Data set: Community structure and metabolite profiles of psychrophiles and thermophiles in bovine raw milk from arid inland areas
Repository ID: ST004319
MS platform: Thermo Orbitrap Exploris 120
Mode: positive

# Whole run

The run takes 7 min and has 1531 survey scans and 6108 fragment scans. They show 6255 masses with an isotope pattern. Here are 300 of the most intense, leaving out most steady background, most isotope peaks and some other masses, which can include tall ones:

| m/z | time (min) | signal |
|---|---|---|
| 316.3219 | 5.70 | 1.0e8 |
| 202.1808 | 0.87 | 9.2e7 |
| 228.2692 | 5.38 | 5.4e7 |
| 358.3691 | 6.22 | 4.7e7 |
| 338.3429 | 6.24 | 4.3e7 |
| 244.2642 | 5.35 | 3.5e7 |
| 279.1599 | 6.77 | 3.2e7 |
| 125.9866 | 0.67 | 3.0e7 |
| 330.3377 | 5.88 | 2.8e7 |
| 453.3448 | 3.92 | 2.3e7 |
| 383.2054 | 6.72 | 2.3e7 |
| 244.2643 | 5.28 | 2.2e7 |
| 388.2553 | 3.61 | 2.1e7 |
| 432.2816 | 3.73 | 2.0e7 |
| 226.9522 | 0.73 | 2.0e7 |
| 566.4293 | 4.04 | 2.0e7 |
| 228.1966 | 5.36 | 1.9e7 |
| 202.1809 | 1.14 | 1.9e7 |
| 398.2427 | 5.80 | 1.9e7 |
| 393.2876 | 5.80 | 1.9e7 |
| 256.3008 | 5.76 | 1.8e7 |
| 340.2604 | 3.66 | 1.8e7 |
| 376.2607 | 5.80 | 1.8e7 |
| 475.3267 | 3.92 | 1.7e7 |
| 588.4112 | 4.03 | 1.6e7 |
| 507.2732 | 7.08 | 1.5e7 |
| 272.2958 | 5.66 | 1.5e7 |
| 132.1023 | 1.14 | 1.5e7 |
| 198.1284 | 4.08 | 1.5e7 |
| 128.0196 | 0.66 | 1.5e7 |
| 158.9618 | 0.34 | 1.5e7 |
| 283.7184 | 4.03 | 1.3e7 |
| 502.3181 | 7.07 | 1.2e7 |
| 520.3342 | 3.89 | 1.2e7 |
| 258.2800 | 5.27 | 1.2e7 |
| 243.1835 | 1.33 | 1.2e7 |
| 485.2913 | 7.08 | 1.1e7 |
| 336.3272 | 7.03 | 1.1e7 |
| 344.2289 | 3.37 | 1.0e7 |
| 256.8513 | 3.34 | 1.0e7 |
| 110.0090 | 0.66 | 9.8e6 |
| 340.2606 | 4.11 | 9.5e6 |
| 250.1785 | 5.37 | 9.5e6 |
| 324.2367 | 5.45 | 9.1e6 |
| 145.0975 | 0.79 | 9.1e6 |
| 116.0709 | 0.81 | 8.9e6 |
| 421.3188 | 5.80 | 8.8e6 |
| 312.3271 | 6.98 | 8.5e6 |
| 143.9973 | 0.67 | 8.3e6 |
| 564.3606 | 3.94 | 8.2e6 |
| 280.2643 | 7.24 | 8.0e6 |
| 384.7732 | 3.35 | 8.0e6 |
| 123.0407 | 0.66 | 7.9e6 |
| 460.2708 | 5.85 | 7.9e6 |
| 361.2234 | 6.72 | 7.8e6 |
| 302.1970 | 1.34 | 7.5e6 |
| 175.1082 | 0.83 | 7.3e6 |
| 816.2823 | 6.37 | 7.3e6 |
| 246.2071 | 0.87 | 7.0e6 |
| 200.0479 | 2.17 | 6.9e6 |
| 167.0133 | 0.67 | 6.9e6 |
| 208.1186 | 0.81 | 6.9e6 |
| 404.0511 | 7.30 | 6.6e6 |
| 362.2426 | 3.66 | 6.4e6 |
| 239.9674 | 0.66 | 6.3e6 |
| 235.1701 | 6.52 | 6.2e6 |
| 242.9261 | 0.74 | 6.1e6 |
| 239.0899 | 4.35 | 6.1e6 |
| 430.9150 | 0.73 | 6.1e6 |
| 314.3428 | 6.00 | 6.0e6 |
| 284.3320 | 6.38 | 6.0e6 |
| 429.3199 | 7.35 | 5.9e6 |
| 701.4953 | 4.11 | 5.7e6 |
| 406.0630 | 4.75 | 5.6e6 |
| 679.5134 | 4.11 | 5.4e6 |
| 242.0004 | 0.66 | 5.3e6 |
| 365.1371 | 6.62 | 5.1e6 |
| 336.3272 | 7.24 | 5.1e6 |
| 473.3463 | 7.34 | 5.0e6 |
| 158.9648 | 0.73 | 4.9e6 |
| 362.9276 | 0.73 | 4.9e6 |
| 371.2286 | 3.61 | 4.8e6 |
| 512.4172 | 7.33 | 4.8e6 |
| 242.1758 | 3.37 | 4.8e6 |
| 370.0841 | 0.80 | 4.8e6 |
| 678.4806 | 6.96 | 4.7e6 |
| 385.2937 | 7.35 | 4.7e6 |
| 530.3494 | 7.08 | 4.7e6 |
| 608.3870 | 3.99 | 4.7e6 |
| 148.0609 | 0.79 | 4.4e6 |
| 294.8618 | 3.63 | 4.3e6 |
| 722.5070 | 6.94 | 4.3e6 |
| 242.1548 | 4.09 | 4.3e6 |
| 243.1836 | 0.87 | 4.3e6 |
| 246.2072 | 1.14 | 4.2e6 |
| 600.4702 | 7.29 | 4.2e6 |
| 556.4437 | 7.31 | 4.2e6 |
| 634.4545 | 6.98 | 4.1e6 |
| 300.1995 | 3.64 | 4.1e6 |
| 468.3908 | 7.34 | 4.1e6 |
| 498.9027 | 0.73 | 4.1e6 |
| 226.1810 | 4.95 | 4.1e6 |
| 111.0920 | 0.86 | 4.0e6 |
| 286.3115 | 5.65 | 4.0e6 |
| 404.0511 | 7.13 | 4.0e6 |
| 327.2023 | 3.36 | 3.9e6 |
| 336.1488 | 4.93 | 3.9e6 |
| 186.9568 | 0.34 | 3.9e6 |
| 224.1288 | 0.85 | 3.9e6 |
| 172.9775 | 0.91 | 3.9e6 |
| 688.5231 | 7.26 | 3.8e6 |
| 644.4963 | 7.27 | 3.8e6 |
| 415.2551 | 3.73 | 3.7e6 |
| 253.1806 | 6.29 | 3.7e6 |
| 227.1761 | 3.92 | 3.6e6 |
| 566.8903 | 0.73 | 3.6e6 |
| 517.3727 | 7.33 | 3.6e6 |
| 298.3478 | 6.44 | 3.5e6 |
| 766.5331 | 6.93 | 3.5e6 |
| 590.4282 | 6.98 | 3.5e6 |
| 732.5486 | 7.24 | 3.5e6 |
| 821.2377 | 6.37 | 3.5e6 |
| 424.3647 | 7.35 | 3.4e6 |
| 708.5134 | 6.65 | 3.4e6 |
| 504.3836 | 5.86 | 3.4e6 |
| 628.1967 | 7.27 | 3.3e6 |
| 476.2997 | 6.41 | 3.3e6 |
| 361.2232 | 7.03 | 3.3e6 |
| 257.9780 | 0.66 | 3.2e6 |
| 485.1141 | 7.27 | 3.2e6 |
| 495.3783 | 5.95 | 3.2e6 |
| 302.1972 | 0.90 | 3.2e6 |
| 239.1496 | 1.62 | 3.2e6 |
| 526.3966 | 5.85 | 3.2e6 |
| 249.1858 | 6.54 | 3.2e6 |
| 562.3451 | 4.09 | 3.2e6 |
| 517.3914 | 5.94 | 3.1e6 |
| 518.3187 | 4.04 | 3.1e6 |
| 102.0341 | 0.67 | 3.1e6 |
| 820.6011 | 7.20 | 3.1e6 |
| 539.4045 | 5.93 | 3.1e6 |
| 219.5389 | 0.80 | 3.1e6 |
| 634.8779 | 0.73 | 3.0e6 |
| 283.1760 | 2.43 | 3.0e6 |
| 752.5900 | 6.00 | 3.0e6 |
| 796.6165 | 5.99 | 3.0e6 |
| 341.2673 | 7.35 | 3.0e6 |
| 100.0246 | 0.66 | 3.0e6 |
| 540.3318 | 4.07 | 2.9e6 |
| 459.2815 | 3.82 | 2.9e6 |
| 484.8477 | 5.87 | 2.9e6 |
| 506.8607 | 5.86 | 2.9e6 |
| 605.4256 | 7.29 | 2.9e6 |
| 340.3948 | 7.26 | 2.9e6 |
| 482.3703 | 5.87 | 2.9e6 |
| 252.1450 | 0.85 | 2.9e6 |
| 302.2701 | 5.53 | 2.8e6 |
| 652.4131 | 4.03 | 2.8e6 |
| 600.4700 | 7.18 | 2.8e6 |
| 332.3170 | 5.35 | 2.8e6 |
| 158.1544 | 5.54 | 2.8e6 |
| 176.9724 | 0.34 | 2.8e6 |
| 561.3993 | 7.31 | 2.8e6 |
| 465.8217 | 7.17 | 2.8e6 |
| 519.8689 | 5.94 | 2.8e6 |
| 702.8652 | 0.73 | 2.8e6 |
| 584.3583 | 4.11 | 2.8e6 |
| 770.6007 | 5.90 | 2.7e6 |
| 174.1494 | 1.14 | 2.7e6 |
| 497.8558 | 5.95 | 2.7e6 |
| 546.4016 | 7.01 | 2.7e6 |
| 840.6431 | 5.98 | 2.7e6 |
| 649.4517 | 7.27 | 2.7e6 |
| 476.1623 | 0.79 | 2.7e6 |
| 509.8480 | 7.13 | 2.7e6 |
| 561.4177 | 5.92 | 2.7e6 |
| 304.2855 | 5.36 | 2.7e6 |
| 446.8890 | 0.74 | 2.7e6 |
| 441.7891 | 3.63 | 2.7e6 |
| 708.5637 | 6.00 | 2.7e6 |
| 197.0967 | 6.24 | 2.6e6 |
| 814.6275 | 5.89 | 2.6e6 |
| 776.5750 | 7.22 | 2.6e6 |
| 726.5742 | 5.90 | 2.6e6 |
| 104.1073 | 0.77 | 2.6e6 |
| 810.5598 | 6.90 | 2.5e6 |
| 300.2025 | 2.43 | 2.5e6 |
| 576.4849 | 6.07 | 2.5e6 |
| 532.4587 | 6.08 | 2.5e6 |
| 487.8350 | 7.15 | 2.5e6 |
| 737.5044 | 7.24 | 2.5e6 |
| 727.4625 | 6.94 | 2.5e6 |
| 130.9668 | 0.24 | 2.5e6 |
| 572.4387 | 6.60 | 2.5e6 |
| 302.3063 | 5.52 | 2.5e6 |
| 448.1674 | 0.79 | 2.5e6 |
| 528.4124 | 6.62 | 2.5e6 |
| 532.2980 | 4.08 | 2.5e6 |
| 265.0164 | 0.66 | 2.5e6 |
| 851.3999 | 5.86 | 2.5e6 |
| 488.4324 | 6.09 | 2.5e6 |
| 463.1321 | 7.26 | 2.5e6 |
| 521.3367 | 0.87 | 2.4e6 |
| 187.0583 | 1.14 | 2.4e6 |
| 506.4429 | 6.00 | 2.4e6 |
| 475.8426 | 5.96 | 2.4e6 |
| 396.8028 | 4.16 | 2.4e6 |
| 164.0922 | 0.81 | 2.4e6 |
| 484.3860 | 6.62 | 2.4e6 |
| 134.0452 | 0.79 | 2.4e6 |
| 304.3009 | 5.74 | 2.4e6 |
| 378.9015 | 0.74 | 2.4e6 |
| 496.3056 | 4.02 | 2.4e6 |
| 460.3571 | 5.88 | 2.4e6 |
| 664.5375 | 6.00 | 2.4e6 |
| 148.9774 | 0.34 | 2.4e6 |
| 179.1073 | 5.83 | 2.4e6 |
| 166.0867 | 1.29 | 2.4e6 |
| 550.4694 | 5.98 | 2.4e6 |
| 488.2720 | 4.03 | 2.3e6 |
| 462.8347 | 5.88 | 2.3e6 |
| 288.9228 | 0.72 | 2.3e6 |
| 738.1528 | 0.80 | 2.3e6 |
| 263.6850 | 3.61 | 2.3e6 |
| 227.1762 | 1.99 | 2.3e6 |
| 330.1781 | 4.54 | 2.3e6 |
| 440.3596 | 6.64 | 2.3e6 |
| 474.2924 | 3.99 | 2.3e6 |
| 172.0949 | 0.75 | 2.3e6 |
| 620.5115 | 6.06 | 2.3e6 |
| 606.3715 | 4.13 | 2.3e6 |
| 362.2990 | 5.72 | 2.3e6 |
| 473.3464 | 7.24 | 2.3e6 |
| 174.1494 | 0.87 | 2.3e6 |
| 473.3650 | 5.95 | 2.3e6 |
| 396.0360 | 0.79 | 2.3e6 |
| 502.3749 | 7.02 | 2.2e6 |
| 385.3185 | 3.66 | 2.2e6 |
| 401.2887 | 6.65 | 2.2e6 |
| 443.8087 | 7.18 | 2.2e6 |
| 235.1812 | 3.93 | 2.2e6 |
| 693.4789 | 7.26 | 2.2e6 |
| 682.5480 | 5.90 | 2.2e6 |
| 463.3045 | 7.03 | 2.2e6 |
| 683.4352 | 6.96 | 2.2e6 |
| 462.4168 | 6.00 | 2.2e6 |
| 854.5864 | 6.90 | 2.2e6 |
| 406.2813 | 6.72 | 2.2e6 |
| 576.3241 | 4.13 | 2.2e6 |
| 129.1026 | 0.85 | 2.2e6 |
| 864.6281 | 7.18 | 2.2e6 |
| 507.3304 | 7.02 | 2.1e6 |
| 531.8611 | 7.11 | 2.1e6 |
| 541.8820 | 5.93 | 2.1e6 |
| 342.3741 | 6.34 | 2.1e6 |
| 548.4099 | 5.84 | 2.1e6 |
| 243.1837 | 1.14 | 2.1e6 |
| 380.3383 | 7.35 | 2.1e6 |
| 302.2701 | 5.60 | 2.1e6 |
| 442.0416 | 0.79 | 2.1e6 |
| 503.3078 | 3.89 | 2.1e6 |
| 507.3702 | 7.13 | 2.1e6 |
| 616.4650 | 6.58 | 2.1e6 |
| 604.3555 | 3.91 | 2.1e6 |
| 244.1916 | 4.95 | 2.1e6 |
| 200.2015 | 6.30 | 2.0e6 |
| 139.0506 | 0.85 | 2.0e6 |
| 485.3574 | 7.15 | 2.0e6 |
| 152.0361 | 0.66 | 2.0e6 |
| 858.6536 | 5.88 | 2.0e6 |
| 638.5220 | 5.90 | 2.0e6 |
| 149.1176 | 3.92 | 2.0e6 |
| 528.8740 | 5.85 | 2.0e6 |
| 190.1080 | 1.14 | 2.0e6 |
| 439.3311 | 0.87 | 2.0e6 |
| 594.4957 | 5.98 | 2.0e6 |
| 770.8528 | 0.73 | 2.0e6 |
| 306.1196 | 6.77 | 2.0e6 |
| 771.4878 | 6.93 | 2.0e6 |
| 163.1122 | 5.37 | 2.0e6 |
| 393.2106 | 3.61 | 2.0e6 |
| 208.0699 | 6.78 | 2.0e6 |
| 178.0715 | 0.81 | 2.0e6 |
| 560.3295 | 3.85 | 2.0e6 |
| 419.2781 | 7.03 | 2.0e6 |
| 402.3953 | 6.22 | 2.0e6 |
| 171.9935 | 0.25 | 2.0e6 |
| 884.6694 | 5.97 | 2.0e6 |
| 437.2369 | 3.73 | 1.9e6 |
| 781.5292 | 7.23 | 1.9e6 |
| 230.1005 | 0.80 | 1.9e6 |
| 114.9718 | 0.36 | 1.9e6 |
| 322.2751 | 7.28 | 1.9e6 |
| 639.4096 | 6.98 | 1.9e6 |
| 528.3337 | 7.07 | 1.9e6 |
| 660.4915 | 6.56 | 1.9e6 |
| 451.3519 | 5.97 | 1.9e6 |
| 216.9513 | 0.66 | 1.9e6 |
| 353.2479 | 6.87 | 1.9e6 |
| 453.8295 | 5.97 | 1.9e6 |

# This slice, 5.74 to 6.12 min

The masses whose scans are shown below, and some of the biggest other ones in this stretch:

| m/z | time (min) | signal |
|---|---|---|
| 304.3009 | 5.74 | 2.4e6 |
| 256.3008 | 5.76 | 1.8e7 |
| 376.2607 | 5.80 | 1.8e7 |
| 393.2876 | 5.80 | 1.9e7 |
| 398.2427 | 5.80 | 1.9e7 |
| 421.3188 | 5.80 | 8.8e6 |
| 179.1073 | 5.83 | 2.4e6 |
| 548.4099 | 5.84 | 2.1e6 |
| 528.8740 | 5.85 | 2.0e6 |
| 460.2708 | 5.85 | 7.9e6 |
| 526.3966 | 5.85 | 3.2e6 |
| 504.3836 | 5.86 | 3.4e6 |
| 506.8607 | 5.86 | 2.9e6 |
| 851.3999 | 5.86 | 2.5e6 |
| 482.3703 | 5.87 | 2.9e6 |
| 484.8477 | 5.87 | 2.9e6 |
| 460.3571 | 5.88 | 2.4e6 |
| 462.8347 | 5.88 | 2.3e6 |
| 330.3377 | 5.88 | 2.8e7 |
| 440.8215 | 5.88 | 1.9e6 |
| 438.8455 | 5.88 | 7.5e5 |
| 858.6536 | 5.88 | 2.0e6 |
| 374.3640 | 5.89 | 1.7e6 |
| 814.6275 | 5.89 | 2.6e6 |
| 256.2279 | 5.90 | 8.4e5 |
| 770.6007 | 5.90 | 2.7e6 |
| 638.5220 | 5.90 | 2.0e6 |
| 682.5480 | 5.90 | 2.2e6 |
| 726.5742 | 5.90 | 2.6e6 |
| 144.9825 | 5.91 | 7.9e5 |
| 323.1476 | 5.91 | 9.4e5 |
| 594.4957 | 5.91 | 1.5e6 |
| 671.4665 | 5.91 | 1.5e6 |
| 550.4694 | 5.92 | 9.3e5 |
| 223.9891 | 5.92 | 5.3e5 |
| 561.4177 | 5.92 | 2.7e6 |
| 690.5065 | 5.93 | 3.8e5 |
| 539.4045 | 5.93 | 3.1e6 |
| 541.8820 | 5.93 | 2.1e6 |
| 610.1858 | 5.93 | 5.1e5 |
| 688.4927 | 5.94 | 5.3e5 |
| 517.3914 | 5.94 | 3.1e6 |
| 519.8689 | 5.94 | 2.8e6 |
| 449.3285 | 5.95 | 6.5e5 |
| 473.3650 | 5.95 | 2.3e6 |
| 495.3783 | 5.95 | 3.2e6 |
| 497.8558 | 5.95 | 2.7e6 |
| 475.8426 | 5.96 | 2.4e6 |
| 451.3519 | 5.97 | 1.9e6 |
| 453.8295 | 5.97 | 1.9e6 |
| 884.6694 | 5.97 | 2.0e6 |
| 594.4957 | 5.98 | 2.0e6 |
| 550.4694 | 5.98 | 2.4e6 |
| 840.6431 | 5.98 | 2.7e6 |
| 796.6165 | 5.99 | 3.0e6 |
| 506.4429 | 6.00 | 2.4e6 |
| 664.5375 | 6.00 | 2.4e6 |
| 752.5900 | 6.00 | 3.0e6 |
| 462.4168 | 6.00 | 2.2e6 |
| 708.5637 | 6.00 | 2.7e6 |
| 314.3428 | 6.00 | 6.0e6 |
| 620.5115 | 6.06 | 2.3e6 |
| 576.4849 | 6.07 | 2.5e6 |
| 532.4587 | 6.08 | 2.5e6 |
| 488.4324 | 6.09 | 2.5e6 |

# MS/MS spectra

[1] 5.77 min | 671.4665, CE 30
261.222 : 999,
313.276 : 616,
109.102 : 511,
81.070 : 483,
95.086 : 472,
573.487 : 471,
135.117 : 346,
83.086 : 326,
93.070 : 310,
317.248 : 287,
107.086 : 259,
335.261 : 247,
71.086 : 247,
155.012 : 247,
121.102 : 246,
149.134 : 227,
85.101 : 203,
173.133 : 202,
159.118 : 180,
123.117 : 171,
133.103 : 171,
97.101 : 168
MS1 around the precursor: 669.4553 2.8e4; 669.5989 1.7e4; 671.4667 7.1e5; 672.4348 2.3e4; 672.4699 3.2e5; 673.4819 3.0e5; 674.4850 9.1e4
C37H68O8P+; most likely C37H67O8P as [M+H]+. No structure assigned. Confidence 0.98. Likely class: Glycerophospholipids.
Assigned peaks: 71.086 C5H11+; 81.070 C6H9+; 83.086 C6H11+; 85.101 C6H13+; 93.070 C7H9+; 95.086 C7H11+; 97.101 C7H13+; 107.086 C8H11+; 109.102 C8H13+; 121.102 C9H13+; 123.117 C9H15+; 135.117 C10H15+; 149.134 C11H17+; 155.012 C3H8O5P+; 159.118 C12H15+; 173.133 C13H17+; 261.222 C18H29O+; 313.276 C19H37O3+; 317.248 C21H33O2+

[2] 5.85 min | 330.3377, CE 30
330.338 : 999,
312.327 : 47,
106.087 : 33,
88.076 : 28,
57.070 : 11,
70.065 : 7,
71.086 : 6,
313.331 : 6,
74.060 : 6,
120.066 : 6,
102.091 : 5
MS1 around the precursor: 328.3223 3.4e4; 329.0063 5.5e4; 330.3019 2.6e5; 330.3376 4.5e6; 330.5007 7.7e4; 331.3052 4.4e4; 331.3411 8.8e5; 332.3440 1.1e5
Ion formula C20H44NO2+; adduct and structure open. Confidence 1.00.
Assigned peaks: 57.070 C4H9+; 71.086 C5H11+; 312.327 C20H42NO+; 330.338 precursor

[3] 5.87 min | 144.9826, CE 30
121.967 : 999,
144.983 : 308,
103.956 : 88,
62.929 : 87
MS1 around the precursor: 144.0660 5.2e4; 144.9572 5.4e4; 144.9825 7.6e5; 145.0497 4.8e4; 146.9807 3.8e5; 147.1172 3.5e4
Reads as inorganic or metal-containing ion. Confidence 0.80.

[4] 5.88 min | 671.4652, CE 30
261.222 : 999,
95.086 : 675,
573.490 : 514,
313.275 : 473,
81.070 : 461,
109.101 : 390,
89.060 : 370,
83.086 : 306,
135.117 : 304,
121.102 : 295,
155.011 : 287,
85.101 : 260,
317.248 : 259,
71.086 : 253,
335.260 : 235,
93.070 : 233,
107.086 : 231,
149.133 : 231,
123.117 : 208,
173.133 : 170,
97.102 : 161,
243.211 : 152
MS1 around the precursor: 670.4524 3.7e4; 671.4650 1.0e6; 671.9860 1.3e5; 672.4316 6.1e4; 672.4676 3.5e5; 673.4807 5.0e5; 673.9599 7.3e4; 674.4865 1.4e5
C37H68O8P+; most likely C37H67O8P as [M+H]+. No structure assigned. Confidence 0.99.
Assigned peaks: 71.086 C5H11+; 81.070 C6H9+; 83.086 C6H11+; 85.101 C6H13+; 93.070 C7H9+; 95.086 C7H11+; 97.102 C7H13+; 107.086 C8H11+; 109.101 C8H13+; 121.102 C9H13+; 123.117 C9H15+; 135.117 C10H15+; 149.133 C11H17+; 155.011 C3H8O5P+; 173.133 C13H17+; 243.211 C18H27+; 261.222 C18H29O+; 313.275 C19H37O3+; 317.248 C21H33O2+; 335.260 C21H35O3+; 573.490 C37H65O4+

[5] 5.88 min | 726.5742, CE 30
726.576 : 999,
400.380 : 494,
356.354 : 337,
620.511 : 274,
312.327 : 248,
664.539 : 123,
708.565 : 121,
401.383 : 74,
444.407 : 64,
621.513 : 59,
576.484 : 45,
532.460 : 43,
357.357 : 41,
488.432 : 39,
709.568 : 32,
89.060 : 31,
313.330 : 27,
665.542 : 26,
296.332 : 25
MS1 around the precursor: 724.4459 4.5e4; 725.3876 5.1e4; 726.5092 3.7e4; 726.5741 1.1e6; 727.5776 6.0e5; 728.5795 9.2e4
Losses from the precursor: H2O to 708.565. Ranked ion formulas (unconfirmed): C38H80NO11+ 0.78. If right, neutral C38H79NO11, [M+H]+. If C38H80NO11+: assigned product ions: 708.565 C38H78NO10+, 664.539 C36H74NO9+, 620.511 C34H70NO8+, 576.484 C32H66NO7+, 532.460 C30H62NO6+, 488.432 C28H58NO5+, 444.407 C26H54NO4+, 400.380 C24H50NO3+, 356.354 C22H46NO2+, 312.327 C20H42NO+, 296.332 C20H42N+.

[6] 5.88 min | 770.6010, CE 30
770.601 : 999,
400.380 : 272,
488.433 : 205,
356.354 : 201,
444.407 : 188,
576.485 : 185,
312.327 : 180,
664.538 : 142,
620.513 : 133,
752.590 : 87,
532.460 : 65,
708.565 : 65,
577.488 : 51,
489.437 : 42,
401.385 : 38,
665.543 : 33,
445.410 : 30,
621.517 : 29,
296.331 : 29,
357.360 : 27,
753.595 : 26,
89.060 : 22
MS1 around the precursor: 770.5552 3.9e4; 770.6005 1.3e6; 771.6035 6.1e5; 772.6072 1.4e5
Losses from the precursor: H2O to 752.590. Small ions: 89.060 C4H9O2+.

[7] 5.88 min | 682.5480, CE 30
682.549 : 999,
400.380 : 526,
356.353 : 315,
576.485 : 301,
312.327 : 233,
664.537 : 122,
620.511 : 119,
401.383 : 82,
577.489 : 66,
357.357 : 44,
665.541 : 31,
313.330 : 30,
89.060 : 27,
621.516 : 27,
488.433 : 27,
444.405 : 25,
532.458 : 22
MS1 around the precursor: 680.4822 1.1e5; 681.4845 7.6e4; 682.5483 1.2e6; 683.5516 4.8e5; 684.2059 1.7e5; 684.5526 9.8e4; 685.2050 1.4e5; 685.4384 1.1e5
Losses from the precursor: H2O to 664.537. Ranked ion formulas (unconfirmed): C36H76NO10+ 0.81. If right, neutral C36H75NO10, [M+H]+. If C36H76NO10+: fragments: 664.537 C36H74NO9+, 620.511 C34H70NO8+, 576.485 C32H66NO7+, 532.458 C30H62NO6+, 488.433 C28H58NO5+, 444.405 C26H54NO4+, 400.380 C24H50NO3+, 356.353 C22H46NO2+, 312.327 C20H42NO+.

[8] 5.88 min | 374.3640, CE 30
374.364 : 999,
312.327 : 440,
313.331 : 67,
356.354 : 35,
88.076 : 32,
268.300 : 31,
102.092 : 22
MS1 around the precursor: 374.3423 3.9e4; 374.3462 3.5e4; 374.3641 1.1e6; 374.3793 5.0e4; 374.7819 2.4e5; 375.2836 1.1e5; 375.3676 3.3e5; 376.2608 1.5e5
[M+H]+ of C22H47NO3; probably 2-[hexadecyl-[2-(2-hydroxyethoxy)ethyl]amino]ethanol, CCCCCCCCCCCCCCCCN(CCO)CCOCCO or a near isomer. Confidence 0.71.
Assigned peaks: 88.076 C4H10NO+; 102.092 C5H12NO+; 268.300 C18H38N+; 312.327 C20H42NO+; 356.354 C22H46NO2+; 374.364 precursor

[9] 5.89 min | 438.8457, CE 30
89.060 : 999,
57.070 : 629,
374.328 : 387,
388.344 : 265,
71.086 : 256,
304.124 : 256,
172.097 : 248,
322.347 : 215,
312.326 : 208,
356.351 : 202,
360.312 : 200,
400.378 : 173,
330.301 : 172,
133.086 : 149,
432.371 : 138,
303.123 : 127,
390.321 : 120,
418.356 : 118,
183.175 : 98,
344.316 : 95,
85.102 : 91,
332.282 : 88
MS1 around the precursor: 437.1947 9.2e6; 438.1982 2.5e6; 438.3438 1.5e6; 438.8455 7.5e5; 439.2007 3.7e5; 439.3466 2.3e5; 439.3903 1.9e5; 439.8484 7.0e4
Small ions: 172.097 C8H14NO3+, 133.086 C6H13O3+, 89.060 C4H9O2+, 85.102 C6H13+, 71.086 C5H11+, 57.070 C4H9+. Commonly read as 89.060 (polyethylene glycol unit), though other structures fit. The spectrum may be mixed.

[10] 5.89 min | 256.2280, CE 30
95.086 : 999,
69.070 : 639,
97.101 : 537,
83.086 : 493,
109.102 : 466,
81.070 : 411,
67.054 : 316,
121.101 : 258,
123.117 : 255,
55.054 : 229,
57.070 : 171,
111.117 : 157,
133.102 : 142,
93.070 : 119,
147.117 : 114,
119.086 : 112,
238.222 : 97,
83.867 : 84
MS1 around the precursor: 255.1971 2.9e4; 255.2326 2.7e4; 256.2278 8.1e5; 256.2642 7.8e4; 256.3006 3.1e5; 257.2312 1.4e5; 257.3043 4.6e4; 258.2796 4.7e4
Ion formula C15H30NO2+; adduct and structure open. Confidence 1.00.
Assigned peaks: 55.054 C4H7+; 57.070 C4H9+; 67.054 C5H7+; 69.070 C5H9+; 81.070 C6H9+; 83.086 C6H11+; 93.070 C7H9+; 95.086 C7H11+; 97.101 C7H13+; 109.102 C8H13+; 111.117 C8H15+; 119.086 C9H11+; 121.101 C9H13+; 123.117 C9H15+; 133.102 C10H13+

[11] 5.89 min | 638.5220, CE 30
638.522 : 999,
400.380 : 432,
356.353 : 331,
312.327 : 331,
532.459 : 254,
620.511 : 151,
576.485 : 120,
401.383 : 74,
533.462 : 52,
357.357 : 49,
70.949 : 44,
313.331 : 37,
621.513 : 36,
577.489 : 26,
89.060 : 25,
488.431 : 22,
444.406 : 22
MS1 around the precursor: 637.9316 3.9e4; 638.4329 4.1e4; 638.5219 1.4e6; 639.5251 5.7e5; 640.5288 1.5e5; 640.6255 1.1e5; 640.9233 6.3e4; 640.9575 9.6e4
Best ion formula, uncertain: C34H72NO9+. This spectrum alone may not be enough to confirm it. Confidence 0.56.
Assigned peaks: 312.327 C20H42NO+; 356.353 C22H46NO2+; 400.380 C24H50NO3+; 444.406 C26H54NO4+; 532.459 C30H62NO6+; 576.485 C32H66NO7+; 620.511 C34H70NO8+; 638.522 precursor

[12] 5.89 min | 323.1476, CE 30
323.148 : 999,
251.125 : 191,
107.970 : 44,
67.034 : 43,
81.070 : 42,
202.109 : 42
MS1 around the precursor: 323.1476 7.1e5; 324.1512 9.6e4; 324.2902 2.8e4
Best ion formula, uncertain: C15H24NaO6+.

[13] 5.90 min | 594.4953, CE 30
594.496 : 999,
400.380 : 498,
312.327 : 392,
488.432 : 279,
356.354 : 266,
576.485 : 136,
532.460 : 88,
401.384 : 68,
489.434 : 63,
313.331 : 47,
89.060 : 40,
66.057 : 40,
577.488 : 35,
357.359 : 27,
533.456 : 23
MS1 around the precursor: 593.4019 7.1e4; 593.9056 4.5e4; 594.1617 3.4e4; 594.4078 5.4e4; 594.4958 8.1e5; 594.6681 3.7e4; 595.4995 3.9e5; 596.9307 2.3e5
Formula only (level 4): C32H67NO8, [M+H]+.
Assigned peaks: 312.327 C20H42NO+; 356.354 C22H46NO2+; 400.380 C24H50NO3+; 488.432 C28H58NO5+; 532.460 C30H62NO6+; 576.485 C32H66NO7+; 594.496 precursor

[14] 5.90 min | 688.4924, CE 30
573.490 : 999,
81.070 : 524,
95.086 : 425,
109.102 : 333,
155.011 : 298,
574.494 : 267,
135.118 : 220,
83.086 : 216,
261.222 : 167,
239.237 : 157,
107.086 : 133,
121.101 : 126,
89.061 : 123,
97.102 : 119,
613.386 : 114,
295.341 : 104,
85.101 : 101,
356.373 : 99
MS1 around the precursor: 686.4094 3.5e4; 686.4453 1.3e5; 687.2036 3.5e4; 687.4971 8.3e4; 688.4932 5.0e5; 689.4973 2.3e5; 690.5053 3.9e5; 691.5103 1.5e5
Ion formula C37H71NO8P+; adduct and structure open. Confidence 0.97. Likely class: Glycerophospholipids.
Assigned peaks: 81.070 C6H9+; 83.086 C6H11+; 85.101 C6H13+; 95.086 C7H11+; 97.102 C7H13+; 107.086 C8H11+; 109.102 C8H13+; 121.101 C9H13+; 135.118 C10H15+; 155.011 C3H8O5P+; 239.237 C16H31O+; 261.222 C18H29O+

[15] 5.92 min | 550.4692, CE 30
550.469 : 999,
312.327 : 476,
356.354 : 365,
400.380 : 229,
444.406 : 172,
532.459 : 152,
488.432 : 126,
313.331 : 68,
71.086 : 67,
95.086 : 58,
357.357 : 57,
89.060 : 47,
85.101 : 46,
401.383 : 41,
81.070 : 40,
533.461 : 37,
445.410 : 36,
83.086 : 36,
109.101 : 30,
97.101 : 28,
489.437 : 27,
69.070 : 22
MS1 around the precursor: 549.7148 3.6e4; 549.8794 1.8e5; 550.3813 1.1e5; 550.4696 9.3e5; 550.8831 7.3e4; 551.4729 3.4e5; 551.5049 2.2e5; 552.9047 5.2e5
C30H64NO7+ fits the precursor's mass; [M+H]+ of C30H63NO7. Structure not assigned.
Assigned peaks: 69.070 C5H9+; 71.086 C5H11+; 81.070 C6H9+; 83.086 C6H11+; 85.101 C6H13+; 95.086 C7H11+; 97.101 C7H13+; 109.101 C8H13+; 312.327 C20H42NO+; 356.354 C22H46NO2+; 400.380 C24H50NO3+; 444.406 C26H54NO4+; 488.432 C28H58NO5+; 532.459 C30H62NO6+; 550.469 precursor

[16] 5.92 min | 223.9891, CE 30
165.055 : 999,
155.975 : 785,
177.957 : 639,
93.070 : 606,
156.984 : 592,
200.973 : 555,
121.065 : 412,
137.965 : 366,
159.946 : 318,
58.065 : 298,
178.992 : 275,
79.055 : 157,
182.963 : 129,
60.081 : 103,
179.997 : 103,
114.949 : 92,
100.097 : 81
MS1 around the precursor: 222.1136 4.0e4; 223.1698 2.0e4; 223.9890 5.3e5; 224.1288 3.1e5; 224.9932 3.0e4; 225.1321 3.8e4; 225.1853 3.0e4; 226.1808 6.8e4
Reads as inorganic or metal-containing ion. This scan alone may not settle the call. Confidence 0.78.

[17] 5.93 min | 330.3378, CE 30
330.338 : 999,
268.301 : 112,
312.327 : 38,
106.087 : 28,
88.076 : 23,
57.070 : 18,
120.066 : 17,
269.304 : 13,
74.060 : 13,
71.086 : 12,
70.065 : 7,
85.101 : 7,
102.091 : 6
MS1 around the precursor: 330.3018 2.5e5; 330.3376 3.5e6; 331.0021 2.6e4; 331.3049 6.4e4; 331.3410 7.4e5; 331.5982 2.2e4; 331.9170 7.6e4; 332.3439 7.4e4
Ion formula C20H44NO2+; adduct and structure open. Confidence 1.00.
Structure candidates, most likely first: 2-[hexadecyl(2-hydroxyethyl)amino]ethanol, CCCCCCCCCCCCCCCCN(CCO)CCO as [M+H]+, p=32%; eicosanoate, CCCCCCCCCCCCCCCCCCCC(=O)O as [M+NH4]+, p=3%; other, p=65%
Assigned peaks: 57.070 C4H9+; 70.065 C4H8N+; 71.086 C5H11+; 74.060 C3H8NO+; 85.101 C6H13+; 88.076 C4H10NO+; 102.091 C5H12NO+; 106.087 C4H12NO2+; 268.301 C18H38N+; 312.327 C20H42NO+; 330.338 precursor

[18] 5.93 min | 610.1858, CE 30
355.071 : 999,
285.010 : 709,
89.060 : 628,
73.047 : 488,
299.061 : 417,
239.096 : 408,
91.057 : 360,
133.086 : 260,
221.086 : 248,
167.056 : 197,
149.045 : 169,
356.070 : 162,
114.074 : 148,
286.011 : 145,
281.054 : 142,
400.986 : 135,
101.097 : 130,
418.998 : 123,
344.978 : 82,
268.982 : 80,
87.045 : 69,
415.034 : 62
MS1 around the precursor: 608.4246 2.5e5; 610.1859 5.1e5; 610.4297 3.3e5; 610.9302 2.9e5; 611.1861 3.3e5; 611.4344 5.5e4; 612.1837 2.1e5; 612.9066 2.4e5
Small ions: 167.056 C6H7N4O2+, 133.086 C6H13O3+, 101.097 C6H13O+, 89.060 C4H9O2+, 87.045 C4H7O2+. Commonly read as 133.086 (polyethylene glycol unit), 89.060 (polyethylene glycol unit), though other structures fit. The spectrum may be mixed.

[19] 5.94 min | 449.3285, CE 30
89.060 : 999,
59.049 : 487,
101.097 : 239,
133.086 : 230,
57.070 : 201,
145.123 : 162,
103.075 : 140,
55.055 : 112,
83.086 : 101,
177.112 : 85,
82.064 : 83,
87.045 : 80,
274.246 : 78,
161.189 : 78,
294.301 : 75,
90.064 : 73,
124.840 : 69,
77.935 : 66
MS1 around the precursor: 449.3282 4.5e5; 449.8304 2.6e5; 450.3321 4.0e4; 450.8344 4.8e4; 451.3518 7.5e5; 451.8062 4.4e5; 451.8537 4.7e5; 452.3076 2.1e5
Small ions: 145.123 C8H17O2+, 133.086 C6H13O3+, 103.075 C5H11O2+, 101.097 C6H13O+, 89.060 C4H9O2+, 87.045 C4H7O2+, 59.049 C3H7O+, 57.070 C4H9+, 55.055 C4H7+. Commonly read as 133.086 (polyethylene glycol unit), 89.060 (polyethylene glycol unit), though other structures fit.

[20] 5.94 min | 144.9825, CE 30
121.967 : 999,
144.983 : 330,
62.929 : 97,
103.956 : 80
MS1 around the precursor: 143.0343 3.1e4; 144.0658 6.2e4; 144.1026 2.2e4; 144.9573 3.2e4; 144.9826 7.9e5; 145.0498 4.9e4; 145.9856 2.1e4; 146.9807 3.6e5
Reads as inorganic or metal-containing ion. Confidence 0.80.

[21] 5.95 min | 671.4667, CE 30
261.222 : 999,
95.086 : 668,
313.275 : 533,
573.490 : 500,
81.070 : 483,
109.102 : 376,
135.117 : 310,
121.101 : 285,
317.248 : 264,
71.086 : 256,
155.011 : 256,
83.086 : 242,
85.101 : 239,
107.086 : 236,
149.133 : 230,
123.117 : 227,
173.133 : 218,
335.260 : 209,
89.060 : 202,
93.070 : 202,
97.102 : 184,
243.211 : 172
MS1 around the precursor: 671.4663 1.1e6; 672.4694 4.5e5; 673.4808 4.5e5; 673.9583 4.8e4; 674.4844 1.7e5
C37H68O8P+; most likely C37H67O8P as [M+H]+. No structure assigned. Confidence 0.99. Likely class: Glycerophospholipids.
Assigned peaks: 71.086 C5H11+; 81.070 C6H9+; 83.086 C6H11+; 85.101 C6H13+; 93.070 C7H9+; 95.086 C7H11+; 97.102 C7H13+; 107.086 C8H11+; 109.102 C8H13+; 121.101 C9H13+; 123.117 C9H15+; 135.117 C10H15+; 149.133 C11H17+; 155.011 C3H8O5P+; 173.133 C13H17+; 243.211 C18H27+; 261.222 C18H29O+; 313.275 C19H37O3+; 317.248 C21H33O2+; 335.260 C21H35O3+; 573.490 C37H65O4+

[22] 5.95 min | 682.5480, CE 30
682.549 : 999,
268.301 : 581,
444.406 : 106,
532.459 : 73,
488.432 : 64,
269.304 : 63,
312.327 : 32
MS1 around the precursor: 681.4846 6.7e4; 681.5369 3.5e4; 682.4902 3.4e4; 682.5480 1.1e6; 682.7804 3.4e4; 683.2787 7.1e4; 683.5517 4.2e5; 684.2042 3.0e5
Ranked ion formulas (unconfirmed): C36H76NO10+ 0.80. If C36H76NO10+: peaks explained: 532.459 C30H62NO6+, 488.432 C28H58NO5+, 444.406 C26H54NO4+, 312.327 C20H42NO+, 268.301 C18H38N+.

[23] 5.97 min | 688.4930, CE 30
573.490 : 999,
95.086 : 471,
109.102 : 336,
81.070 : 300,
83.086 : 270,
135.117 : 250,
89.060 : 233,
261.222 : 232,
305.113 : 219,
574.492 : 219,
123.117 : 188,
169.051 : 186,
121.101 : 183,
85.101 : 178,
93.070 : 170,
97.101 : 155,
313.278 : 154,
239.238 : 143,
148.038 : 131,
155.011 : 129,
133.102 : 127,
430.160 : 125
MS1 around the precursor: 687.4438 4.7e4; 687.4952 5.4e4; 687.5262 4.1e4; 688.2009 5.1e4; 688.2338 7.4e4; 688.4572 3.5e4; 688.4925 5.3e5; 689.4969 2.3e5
Ion formula C37H71NO8P+; adduct and structure open. Confidence 0.97. Likely class: Glycerophospholipids.
Assigned peaks: 81.070 C6H9+; 83.086 C6H11+; 85.101 C6H13+; 93.070 C7H9+; 95.086 C7H11+; 97.101 C7H13+; 109.102 C8H13+; 121.101 C9H13+; 123.117 C9H15+; 133.102 C10H13+; 135.117 C10H15+; 155.011 C3H8O5P+; 169.051 C8H9O4+; 239.238 C16H31O+; 261.222 C18H29O+; 313.278 C22H35N+•

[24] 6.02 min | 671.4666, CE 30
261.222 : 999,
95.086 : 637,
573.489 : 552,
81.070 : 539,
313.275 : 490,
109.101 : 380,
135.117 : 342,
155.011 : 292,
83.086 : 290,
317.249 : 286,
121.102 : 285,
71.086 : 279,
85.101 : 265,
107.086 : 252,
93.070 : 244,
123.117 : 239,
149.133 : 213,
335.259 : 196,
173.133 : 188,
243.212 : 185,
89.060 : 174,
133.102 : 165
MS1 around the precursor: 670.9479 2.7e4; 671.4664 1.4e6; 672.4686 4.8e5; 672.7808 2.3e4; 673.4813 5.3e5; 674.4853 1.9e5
C37H68O8P+; most likely C37H67O8P as [M+H]+. No structure assigned. Confidence 0.99.
Assigned peaks: 71.086 C5H11+; 81.070 C6H9+; 83.086 C6H11+; 85.101 C6H13+; 93.070 C7H9+; 95.086 C7H11+; 107.086 C8H11+; 109.101 C8H13+; 121.102 C9H13+; 123.117 C9H15+; 133.102 C10H13+; 135.117 C10H15+; 149.133 C11H17+; 155.011 C3H8O5P+; 173.133 C13H17+; 243.212 C18H27+; 261.222 C18H29O+; 313.275 C19H37O3+; 317.249 C21H33O2+; 335.259 C21H35O3+; 573.489 C37H65O4+

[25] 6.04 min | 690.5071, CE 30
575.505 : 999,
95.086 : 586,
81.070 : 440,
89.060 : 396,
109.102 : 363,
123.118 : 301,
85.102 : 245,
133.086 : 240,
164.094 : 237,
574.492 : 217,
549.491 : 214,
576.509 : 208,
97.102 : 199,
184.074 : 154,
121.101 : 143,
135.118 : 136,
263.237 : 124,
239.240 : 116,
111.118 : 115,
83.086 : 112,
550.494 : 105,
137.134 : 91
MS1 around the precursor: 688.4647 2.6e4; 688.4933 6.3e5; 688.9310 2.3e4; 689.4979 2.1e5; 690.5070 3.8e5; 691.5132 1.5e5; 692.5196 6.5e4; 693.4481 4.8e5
Ion formula C37H73NO8P+; adduct and structure open. Confidence 0.94. Likely class: Glycerophospholipids.
Assigned peaks: 81.070 C6H9+; 83.086 C6H11+; 85.102 C6H13+; 95.086 C7H11+; 97.102 C7H13+; 109.102 C8H13+; 111.118 C8H15+; 121.101 C9H13+; 123.118 C9H15+; 135.118 C10H15+; 137.134 C10H17+; 184.074 C5H15NO4P+; 263.237 C18H31O+; 549.491 C35H65O4+

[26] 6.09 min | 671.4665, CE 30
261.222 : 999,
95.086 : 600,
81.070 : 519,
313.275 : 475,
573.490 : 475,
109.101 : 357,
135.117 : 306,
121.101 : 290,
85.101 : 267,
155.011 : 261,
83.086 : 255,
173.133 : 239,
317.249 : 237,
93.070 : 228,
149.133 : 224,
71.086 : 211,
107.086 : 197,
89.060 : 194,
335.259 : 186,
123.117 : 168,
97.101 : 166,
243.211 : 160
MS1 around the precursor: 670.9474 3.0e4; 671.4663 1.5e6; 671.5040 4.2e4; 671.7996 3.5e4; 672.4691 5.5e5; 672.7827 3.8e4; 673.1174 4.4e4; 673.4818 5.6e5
C37H68O8P+; most likely C37H67O8P as [M+H]+. No structure assigned. Confidence 0.99. Likely class: Glycerophospholipids.
Assigned peaks: 71.086 C5H11+; 81.070 C6H9+; 83.086 C6H11+; 85.101 C6H13+; 93.070 C7H9+; 95.086 C7H11+; 97.101 C7H13+; 107.086 C8H11+; 109.101 C8H13+; 121.101 C9H13+; 123.117 C9H15+; 135.117 C10H15+; 149.133 C11H17+; 155.011 C3H8O5P+; 173.133 C13H17+; 243.211 C18H27+; 261.222 C18H29O+; 313.275 C19H37O3+; 317.249 C21H33O2+; 335.259 C21H35O3+; 573.490 C37H65O4+

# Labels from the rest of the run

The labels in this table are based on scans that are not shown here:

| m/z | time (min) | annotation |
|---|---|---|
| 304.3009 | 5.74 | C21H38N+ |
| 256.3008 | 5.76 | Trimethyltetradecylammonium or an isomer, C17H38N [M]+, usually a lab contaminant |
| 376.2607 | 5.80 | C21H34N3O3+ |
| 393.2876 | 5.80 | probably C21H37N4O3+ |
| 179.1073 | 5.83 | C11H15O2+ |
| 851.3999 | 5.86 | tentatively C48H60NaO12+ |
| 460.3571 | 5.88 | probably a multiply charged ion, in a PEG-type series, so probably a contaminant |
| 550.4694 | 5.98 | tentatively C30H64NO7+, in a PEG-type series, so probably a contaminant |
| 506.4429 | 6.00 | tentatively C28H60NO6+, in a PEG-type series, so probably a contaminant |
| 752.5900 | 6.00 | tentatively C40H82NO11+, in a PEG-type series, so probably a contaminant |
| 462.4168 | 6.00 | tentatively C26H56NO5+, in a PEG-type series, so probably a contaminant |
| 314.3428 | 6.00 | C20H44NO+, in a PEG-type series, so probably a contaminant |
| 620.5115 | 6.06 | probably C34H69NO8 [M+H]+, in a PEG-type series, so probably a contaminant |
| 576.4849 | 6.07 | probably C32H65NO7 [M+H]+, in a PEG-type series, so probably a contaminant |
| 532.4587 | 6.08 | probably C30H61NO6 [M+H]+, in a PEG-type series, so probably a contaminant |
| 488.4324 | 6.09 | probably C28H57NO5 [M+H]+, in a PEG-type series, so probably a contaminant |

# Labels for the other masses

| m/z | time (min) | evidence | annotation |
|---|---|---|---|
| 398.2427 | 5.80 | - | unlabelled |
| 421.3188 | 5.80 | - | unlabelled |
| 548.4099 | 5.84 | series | probably an ethoxylated polymer, one of a series with steps of C2H4O |
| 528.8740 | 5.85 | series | probably an ethoxylated polymer, one of a series with steps of C2H4O |
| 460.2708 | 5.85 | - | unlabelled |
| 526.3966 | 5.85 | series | probably an ethoxylated polymer, one of a series with steps of C2H4O |
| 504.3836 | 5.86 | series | probably an ethoxylated polymer, one of a series with steps of C2H4O |
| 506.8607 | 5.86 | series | probably an ethoxylated polymer, one of a series with steps of C2H4O |
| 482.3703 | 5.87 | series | probably an ethoxylated polymer, one of a series with steps of C2H4O |
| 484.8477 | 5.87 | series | probably an ethoxylated polymer, one of a series with steps of C2H4O |
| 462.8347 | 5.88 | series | probably an ethoxylated polymer, one of a series with steps of C2H4O |
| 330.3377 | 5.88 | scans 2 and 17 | C20H44NO2+, in a PEG-type series, so probably a contaminant |
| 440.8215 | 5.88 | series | probably an ethoxylated polymer, one of a series with steps of C2H4O |
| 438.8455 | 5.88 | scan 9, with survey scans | probably an isotope peak of 438.3438 |
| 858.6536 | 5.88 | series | probably an ethoxylated polymer, one of a series with steps of C2H4O |
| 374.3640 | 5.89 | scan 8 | likely 2-[hexadecyl-[2-(2-hydroxyethoxy)ethyl]amino]ethanol or an isomer, C22H47NO3 [M+H]+, usually a lab contaminant |
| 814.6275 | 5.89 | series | probably an ethoxylated polymer, one of a series with steps of C2H4O |
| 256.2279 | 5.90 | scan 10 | C15H30NO2+ |
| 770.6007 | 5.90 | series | probably an ethoxylated polymer, one of a series with steps of C2H4O |
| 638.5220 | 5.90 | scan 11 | tentatively C34H72NO9+, in a PEG-type series, so probably a contaminant |
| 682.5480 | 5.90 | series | probably an ethoxylated polymer, one of a series with steps of C2H4O |
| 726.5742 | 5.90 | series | probably an ethoxylated polymer, one of a series with steps of C2H4O |
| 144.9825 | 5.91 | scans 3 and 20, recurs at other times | probably an inorganic or metal-containing ion (perhaps background, or a peak's tail) |
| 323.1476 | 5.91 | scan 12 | tentatively C15H24NaO6+ |
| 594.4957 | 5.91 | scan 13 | probably C32H67NO8 [M+H]+ |
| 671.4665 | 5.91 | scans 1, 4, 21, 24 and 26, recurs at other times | probably C37H67O8P [M+H]+ (perhaps background, or a peak's tail) |
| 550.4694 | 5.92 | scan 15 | probably C30H63NO7 [M+H]+, in a PEG-type series, so probably a contaminant |
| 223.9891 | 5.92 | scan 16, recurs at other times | probably an inorganic or metal-containing ion (perhaps background, or a peak's tail) |
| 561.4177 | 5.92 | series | probably an ethoxylated polymer, one of a series with steps of C2H4O |
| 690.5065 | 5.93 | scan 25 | C37H73NO8P+ |
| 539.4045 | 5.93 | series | probably an ethoxylated polymer, one of a series with steps of C2H4O |
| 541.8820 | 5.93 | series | probably an ethoxylated polymer, one of a series with steps of C2H4O |
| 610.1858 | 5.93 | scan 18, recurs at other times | unlabelled (perhaps background, or a peak's tail) |
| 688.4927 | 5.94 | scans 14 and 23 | C37H71NO8P+ |
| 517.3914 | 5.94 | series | probably an ethoxylated polymer, one of a series with steps of C2H4O |
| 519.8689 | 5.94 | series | probably an ethoxylated polymer, one of a series with steps of C2H4O |
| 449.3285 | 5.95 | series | probably an ethoxylated polymer, one of a series with steps of C2H4O |
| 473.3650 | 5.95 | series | probably an ethoxylated polymer, one of a series with steps of C2H4O |
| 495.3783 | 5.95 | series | probably an ethoxylated polymer, one of a series with steps of C2H4O |
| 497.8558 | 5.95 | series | probably an ethoxylated polymer, one of a series with steps of C2H4O |
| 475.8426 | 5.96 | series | probably an ethoxylated polymer, one of a series with steps of C2H4O |
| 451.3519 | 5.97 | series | probably an ethoxylated polymer, one of a series with steps of C2H4O |
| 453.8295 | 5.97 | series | probably an ethoxylated polymer, one of a series with steps of C2H4O |
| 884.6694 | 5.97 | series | probably an ethoxylated polymer, one of a series with steps of C2H4O |
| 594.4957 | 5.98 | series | probably an ethoxylated polymer, one of a series with steps of C2H4O |
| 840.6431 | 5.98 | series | probably an ethoxylated polymer, one of a series with steps of C2H4O |
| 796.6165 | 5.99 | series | probably an ethoxylated polymer, one of a series with steps of C2H4O |
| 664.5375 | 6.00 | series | probably an ethoxylated polymer, one of a series with steps of C2H4O |
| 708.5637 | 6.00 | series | probably an ethoxylated polymer, one of a series with steps of C2H4O |